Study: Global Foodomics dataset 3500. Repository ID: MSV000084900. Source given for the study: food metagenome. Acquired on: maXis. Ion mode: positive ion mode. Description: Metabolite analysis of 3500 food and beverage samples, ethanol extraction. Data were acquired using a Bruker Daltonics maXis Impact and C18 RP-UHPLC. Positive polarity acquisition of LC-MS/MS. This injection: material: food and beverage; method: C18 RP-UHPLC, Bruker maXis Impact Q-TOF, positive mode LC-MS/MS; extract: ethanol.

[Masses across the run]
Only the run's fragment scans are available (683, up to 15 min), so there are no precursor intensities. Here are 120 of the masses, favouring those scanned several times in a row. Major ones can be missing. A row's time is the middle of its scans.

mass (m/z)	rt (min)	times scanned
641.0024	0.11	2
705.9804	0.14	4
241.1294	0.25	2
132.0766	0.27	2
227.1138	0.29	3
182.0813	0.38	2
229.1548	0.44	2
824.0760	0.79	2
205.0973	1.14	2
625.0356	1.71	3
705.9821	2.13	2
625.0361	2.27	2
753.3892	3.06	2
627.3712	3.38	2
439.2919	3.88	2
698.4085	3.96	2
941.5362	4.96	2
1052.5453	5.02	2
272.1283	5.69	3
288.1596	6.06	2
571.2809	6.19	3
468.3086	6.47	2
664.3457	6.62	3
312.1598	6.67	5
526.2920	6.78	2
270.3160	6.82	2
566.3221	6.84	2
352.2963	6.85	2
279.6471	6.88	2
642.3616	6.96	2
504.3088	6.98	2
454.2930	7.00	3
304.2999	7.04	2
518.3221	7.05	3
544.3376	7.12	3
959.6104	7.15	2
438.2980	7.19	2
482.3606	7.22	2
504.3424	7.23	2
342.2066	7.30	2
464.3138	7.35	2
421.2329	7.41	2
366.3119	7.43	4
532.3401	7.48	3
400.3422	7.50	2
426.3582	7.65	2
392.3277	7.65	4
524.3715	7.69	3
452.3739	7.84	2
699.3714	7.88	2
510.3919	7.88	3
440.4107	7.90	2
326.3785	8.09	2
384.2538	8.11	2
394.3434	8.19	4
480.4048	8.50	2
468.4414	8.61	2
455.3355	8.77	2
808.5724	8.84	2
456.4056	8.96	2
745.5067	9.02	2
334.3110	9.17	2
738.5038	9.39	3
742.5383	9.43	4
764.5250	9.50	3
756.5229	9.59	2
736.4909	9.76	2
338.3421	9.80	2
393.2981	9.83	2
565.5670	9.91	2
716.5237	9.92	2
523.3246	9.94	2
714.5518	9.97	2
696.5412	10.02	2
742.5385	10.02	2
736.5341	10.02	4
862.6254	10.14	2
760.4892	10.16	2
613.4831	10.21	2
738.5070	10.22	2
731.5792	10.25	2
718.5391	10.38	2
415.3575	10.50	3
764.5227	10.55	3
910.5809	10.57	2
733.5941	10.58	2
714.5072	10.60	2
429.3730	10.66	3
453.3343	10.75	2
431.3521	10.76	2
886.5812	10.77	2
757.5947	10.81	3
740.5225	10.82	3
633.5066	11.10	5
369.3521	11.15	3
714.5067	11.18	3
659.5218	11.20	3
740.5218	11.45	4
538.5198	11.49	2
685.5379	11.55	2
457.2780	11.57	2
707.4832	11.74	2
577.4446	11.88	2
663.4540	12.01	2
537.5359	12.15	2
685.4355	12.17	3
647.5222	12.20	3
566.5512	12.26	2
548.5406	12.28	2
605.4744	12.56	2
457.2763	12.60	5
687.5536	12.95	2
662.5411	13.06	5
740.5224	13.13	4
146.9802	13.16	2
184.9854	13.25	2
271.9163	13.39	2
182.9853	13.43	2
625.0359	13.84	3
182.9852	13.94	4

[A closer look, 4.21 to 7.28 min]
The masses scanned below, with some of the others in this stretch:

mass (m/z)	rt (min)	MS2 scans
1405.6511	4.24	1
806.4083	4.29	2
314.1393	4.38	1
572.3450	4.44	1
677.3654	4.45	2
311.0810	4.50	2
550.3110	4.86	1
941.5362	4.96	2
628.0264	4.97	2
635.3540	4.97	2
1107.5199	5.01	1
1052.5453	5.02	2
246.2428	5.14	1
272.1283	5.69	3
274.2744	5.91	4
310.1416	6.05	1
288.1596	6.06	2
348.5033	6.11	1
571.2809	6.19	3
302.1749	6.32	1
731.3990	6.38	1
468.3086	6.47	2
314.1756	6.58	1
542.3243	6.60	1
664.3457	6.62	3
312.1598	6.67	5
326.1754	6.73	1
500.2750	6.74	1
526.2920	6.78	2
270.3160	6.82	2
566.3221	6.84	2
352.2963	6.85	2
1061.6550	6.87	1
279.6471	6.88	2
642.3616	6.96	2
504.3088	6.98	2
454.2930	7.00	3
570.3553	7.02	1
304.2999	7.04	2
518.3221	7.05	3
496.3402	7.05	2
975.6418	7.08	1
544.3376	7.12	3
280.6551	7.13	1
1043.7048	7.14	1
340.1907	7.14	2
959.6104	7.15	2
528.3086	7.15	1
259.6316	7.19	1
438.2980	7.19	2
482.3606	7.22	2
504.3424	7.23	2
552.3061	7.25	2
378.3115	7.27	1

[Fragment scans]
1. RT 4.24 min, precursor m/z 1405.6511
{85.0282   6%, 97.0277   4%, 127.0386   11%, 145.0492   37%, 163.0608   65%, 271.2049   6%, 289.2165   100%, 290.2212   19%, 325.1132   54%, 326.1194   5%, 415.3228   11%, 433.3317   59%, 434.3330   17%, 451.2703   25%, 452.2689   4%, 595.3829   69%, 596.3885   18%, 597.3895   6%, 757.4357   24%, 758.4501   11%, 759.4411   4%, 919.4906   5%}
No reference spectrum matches. No formula scored well. Fragments with one fitting formula: 127.0386 C6H7O3+, 85.0282 C4H5O2+.

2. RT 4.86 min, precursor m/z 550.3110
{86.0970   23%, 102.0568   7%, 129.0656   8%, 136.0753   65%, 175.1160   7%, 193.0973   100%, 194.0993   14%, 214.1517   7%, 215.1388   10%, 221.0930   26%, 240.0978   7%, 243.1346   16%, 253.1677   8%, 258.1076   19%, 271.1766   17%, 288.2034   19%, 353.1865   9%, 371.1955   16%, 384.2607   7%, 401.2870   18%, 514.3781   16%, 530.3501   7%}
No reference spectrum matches. No formula scored well. Fragments with one fitting formula: 136.0753 C8H10NO+, 129.0656 C5H9N2O2+, 86.0970 C5H12N+.

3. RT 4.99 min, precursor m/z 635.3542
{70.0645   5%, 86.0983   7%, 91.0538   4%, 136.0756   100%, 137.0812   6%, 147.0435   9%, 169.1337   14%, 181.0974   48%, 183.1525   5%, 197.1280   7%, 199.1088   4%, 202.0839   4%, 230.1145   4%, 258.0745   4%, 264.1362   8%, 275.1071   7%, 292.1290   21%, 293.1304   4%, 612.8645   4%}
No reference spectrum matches. No formula scored well. Fragments with one fitting formula: 169.1337 C9H17N2O+, 136.0756 C8H10NO+.

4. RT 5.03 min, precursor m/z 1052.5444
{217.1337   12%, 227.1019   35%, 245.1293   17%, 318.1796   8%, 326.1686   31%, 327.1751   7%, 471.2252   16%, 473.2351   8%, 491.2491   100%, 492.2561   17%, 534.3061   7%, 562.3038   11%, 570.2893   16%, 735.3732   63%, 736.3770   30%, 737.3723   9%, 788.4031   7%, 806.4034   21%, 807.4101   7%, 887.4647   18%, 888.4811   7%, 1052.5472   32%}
Tentatively CC(NC(=O)C(NC(=O)C(N)Cc1ccccc1)C(C)C)C(=O)N1CCCC1C(=O)NC(Cc1ccccc1)C(=O)N1CCCC1C(=O)NC(CCC(=O)O)C(=O)NC(C(=O)NC(Cc1ccccc1)C(=O)O)C(C)C or a related isomer (C55H73N9O12, [M+H]+).
Annotated peaks: 1052.5472 precursor | 887.4647 C46H63N8O10+ | 327.1751 C24H23O+ | 326.1686 C11H20N9O3+ | 245.1293 C14H17N2O2+ | 227.1019 C10H15N2O4+ | 217.1337 C13H17N2O+

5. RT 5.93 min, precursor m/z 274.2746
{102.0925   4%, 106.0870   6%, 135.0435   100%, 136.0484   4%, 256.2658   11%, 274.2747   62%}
Composition C16H36NO2+; not identified further.

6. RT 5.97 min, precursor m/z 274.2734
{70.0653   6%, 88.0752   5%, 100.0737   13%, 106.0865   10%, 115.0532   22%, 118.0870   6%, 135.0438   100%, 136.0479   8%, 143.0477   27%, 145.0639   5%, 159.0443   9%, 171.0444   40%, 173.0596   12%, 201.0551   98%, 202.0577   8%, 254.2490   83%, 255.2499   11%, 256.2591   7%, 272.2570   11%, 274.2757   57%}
Composition C16H36NO2+; not identified further. A better scan would help confirm this.

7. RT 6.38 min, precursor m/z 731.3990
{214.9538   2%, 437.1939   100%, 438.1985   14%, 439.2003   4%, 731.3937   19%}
Ion formula probably C38H60NaO12+. This ion alone may not settle the call.
Annotated peaks: 731.3937 precursor | 437.1939 C24H30NaO6+

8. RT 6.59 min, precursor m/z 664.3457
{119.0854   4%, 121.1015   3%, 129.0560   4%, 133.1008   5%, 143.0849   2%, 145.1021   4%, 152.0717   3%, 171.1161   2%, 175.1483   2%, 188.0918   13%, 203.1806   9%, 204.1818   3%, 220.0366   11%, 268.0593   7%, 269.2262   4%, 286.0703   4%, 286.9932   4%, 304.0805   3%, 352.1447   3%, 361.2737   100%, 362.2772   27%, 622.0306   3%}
Ion C31H55NO12P+, likely [M+H]+ of C31H54NO12P; structure open.
Candidates for C31H54NO12P [M+H]+, with the chance of each: 15% CCCCCC=CCC=CCC=CCC=CCCCC(=O)OC(CO)COP(=O)(O)OCCNCC1(O)OCC(O)C(O)C1O (in silico) | 6% CCCCCC=CCC=CCC=CCC=CCCCC(=O)OCC(O)COP(=O)(O)OCCNCC1(O)OCC(O)C(O)C1O (in silico) | 79% something else
Annotated peaks: 361.2737 C23H37O3+ | 286.0703 C15H12NO5+ | 220.0366 C7H11NO5P+ | 188.0918 C8H14NO4+ | 133.1008 C10H13+ | 119.0854 C9H11+

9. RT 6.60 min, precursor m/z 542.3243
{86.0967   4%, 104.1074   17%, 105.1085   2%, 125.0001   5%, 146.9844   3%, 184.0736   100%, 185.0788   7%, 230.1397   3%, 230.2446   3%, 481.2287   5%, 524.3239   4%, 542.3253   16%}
Likely the lipid LPC 20:5 (C28H48NO7P, [M+H]+).
Annotated peaks: 542.3253 precursor | 184.0736 C5H15NO4P+ | 125.0001 C2H6O4P+ | 104.1074 C5H14NO+

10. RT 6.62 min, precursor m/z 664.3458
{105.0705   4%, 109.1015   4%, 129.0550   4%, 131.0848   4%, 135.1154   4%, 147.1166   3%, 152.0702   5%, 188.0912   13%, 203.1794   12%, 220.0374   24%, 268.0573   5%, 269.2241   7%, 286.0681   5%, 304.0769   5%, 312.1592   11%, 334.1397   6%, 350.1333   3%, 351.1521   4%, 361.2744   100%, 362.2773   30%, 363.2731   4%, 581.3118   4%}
Ion C31H55NO12P+, likely [M+H]+ of C31H54NO12P; structure open.
Candidates for C31H54NO12P [M+H]+, with the chance of each: 15% CCCCCC=CCC=CCC=CCC=CCCCC(=O)OC(CO)COP(=O)(O)OCCNCC1(O)OCC(O)C(O)C1O (in silico) | 6% CCCCCC=CCC=CCC=CCC=CCCCC(=O)OCC(O)COP(=O)(O)OCCNCC1(O)OCC(O)C(O)C1O (in silico) | 79% something else
Annotated peaks: 361.2744 C23H37O3+ | 312.1592 C19H22NO3+ | 286.0681 C8H17NO8P+ | 268.0573 C8H15NO7P+ | 220.0374 C7H11NO5P+ | 203.1794 C15H23+ | 188.0912 C8H14NO4+ | 152.0702 C8H10NO2+ | 105.0705 C8H9+

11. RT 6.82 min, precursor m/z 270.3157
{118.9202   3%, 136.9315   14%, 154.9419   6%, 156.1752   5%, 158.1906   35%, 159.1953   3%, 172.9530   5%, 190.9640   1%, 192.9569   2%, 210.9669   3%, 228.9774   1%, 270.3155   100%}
Ion formula probably C18H40N+. Possibly formed in the source.
Annotated peaks: 270.3155 precursor | 158.1906 C10H24N+ | 156.1752 C10H22N+

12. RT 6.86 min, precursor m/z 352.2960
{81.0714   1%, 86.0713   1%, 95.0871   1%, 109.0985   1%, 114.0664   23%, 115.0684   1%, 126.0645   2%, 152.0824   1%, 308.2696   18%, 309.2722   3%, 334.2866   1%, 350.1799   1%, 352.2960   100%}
Ion formula probably C20H38N3O2+.
Annotated peaks: 352.2960 precursor | 308.2696 C18H34N3O+ loss of C2H4O | 114.0664 C4H8N3O+ | 86.0713 C3H8N3+

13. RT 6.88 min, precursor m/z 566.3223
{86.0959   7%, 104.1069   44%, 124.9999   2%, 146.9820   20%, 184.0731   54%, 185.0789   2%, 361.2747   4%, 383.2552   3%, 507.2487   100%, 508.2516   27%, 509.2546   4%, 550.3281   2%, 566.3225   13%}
A weak lead: LPC 20:4, C28H50NO7P, [M+Na]+.
Annotated peaks: 566.3225 precursor | 507.2487 C25H41NaO7P+ loss of C3H9N | 146.9820 C2H5NaO4P+ | 104.1069 C5H14NO+ | 86.0959 C5H12N+

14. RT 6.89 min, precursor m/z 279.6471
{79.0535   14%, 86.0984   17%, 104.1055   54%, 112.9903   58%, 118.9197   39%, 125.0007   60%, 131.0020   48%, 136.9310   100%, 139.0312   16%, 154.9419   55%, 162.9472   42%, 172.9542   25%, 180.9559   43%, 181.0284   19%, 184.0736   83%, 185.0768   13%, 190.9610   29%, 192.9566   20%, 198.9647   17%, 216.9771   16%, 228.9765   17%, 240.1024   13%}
Likely inorganic or metal-containing ion. A better scan would help confirm this.

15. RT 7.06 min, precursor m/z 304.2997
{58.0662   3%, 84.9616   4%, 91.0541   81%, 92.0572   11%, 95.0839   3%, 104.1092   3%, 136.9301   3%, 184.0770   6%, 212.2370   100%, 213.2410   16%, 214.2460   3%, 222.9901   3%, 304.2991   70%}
Likely Benzododecinium, CCCCCCCCCCCC[N+](C)(C)Cc1ccccc1 or a close isomer (C21H38N, [M]+). Likely class: Benzene and substituted derivatives. A better scan would help confirm this.
Annotated peaks: 304.2991 precursor | 212.2370 C14H30N+ loss of C7H8 | 91.0541 C7H7+

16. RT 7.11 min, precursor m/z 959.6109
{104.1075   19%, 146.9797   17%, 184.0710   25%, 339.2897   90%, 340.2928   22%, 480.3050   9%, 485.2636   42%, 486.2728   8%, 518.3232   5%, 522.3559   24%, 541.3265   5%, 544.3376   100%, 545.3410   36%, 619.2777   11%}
Composition C46H93N2O14P2+; not identified further. A better scan would help confirm this.
Annotated peaks: 619.2777 C24H49N2O12P2+ | 541.3265 C24H50N2O9P+ | 518.3232 C26H49NO7P+ | 339.2897 C21H39O3+ | 146.9797 C3HNO6+• | 104.1075 C5H14NO+

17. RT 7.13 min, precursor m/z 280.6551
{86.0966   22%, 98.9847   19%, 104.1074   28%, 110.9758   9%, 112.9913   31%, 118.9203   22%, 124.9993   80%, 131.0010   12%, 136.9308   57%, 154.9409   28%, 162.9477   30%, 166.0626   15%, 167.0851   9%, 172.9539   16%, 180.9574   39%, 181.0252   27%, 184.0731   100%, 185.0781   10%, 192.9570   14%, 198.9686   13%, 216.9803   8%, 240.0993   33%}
Likely inorganic or metal-containing ion. A better scan would help confirm this.

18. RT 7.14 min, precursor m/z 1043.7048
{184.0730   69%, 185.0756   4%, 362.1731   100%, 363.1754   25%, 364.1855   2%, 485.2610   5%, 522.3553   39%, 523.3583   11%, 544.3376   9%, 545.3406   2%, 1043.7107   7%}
Likely the lipid LPC 18:1 (C26H52NO7P, [2M+H]+). This ion alone may not settle the call.
Annotated peaks: 1043.7107 precursor | 362.1731 C16H29NO6P+ | 184.0730 C5H15NO4P+

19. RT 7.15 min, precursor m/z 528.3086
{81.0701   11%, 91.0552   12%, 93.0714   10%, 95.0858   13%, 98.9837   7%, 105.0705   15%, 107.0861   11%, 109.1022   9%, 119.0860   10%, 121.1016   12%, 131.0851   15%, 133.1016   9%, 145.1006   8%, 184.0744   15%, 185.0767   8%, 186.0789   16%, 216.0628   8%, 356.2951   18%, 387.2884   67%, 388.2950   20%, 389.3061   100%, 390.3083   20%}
Ion formula probably C27H47NO7P+.
Annotated peaks: 389.3061 C25H41O3+ | 387.2884 C25H39O3+ | 356.2951 C24H38NO+ | 216.0628 C5H15NO6P+ | 145.1006 C11H13+ | 133.1016 C10H13+ | 131.0851 C10H11+ | 121.1016 C9H13+ | 119.0860 C9H11+ | 109.1022 C8H13+ | 107.0861 C8H11+ | 105.0705 C8H9+ | 98.9837 H4O4P+ | 95.0858 C7H11+ | 91.0552 C7H7+ | 81.0701 C6H9+

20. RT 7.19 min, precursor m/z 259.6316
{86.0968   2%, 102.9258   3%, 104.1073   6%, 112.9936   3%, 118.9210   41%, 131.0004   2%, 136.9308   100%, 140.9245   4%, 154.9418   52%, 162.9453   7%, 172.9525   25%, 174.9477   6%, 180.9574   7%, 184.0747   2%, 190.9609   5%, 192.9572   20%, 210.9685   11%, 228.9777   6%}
Likely inorganic or metal-containing ion.

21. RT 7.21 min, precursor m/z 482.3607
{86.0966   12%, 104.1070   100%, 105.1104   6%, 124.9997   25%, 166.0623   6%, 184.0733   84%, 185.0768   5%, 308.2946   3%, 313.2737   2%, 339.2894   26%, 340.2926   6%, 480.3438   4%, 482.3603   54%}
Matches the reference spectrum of LPC O-16:0: C24H52NO6P, ion [M+H]+.
Annotated peaks: 482.3603 precursor | 184.0733 C5H15NO4P+ | 166.0623 C5H13NO3P+ | 124.9997 C2H6O4P+ | 104.1070 C5H14NO+ | 86.0966 C5H12N+

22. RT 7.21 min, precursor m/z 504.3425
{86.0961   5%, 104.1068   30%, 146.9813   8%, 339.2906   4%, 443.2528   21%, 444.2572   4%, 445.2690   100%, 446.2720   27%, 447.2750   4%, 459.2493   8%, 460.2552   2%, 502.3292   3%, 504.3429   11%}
Appears at about the same time as scan 21, and the two masses fit one molecule, C24H52NO6P, as [M+H]+ there and [M+Na]+ here. A weak lead: LPC O-16:0, C24H52NO6P, [M+Na]+.
Annotated peaks: 504.3429 precursor | 445.2690 C21H43NaO6P+ loss of C3H9N | 146.9813 C2H5NaO4P+ | 104.1068 C5H14NO+ | 86.0961 C5H12N+

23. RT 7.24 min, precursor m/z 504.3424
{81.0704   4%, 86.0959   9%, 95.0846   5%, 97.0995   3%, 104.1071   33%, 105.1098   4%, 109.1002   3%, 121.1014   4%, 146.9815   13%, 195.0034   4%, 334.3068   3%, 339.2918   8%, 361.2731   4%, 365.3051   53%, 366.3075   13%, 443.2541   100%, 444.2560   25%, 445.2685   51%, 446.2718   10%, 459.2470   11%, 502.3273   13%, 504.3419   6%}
Comes out with scan 21, and together they fit one molecule, C24H52NO6P, as [M+H]+ there and [M+Na]+ here. That would make the ion C24H52NNaO6P+.

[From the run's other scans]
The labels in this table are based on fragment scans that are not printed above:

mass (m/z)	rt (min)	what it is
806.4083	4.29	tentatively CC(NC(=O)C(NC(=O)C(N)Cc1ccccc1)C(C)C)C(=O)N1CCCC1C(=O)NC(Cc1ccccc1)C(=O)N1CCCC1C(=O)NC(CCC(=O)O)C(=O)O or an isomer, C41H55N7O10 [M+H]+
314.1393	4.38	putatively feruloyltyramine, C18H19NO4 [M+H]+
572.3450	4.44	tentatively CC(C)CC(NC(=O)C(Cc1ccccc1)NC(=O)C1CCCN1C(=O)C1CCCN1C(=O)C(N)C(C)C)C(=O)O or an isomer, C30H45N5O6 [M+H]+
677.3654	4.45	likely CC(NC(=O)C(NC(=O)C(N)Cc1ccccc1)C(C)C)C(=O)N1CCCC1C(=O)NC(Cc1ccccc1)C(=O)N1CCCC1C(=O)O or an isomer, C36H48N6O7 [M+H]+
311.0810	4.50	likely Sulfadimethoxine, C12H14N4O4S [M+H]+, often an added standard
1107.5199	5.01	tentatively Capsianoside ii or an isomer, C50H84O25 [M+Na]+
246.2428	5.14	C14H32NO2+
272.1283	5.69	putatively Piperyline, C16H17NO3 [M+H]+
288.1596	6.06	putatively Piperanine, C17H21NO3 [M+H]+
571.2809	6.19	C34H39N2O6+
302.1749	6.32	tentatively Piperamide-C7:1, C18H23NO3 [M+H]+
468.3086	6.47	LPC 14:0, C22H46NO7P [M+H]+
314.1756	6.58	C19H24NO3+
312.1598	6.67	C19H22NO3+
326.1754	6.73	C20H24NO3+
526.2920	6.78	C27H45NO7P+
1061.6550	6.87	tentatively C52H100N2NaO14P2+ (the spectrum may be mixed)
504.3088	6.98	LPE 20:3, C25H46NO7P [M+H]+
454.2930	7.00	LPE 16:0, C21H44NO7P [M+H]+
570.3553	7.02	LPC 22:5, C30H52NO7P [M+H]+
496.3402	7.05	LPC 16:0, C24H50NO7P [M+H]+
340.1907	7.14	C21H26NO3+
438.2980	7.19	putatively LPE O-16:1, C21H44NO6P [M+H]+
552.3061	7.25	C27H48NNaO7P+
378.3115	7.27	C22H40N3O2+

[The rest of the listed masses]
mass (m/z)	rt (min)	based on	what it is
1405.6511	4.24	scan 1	unlabelled
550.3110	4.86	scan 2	unlabelled
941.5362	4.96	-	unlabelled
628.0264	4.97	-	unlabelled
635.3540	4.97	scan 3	unlabelled
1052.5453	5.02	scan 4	tentatively CC(NC(=O)C(NC(=O)C(N)Cc1ccccc1)C(C)C)C(=O)N1CCCC1C(=O)NC(Cc1ccccc1)C(=O)N1CCCC1C(=O)NC(CCC(=O)O)C(=O)NC(C(=O)NC(Cc1ccccc1)C(=O)O)C(C)C or an isomer, C55H73N9O12 [M+H]+
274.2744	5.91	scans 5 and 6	probably C16H36NO2+
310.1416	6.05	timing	probably [M+Na]+ of the molecule that gives 288.1596 (putatively Piperanine)
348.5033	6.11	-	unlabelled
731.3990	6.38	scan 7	tentatively C38H60NaO12+
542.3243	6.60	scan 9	likely LPC 20:5, C28H48NO7P [M+H]+
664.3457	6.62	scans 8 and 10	probably C31H54NO12P [M+H]+
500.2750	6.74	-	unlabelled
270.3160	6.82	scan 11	tentatively C18H40N+
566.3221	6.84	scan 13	tentatively LPC 20:4, C28H50NO7P [M+Na]+
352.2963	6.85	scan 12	tentatively C20H38N3O2+
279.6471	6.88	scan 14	probably an inorganic or metal-containing ion
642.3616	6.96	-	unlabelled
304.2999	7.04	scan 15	likely Benzododecinium or an isomer, C21H38N [M]+, usually a lab contaminant
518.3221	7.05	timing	probably [M+Na]+ of the molecule that gives 496.3402 (LPC 16:0)
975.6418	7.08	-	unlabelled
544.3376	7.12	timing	probably [M+Na]+ of the molecule that gives 1043.7048 (likely LPC 18:1)
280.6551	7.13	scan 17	probably an inorganic or metal-containing ion
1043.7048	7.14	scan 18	likely LPC 18:1, C26H52NO7P [2M+H]+
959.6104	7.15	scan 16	probably C46H93N2O14P2+
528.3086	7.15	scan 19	tentatively C27H47NO7P+
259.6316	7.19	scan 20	probably an inorganic or metal-containing ion
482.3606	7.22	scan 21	putatively LPC O-16:0, C24H52NO6P [M+H]+
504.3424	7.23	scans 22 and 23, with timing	probably [M+Na]+ of the molecule that gives 482.3606 (putatively LPC O-16:0)

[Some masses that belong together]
- At 6.06 min, 2 masses probably come from one molecule, putatively Piperanine (C17H21NO3): 288.1596 [M+H]+ and 310.1416 [M+Na]+.
- At 7.05 min, 2 masses probably come from one molecule, LPC 16:0 (C24H50NO7P): 496.3402 [M+H]+ and 518.3221 [M+Na]+.
- At 7.14 min, 2 masses probably come from one molecule, likely LPC 18:1 (C26H52NO7P): 1043.7048 [2M+H]+ and 544.3376 [M+Na]+.
- At 7.22 min, 2 masses probably come from one molecule, putatively LPC O-16:0 (C24H52NO6P): 482.3606 [M+H]+ and 504.3424 [M+Na]+.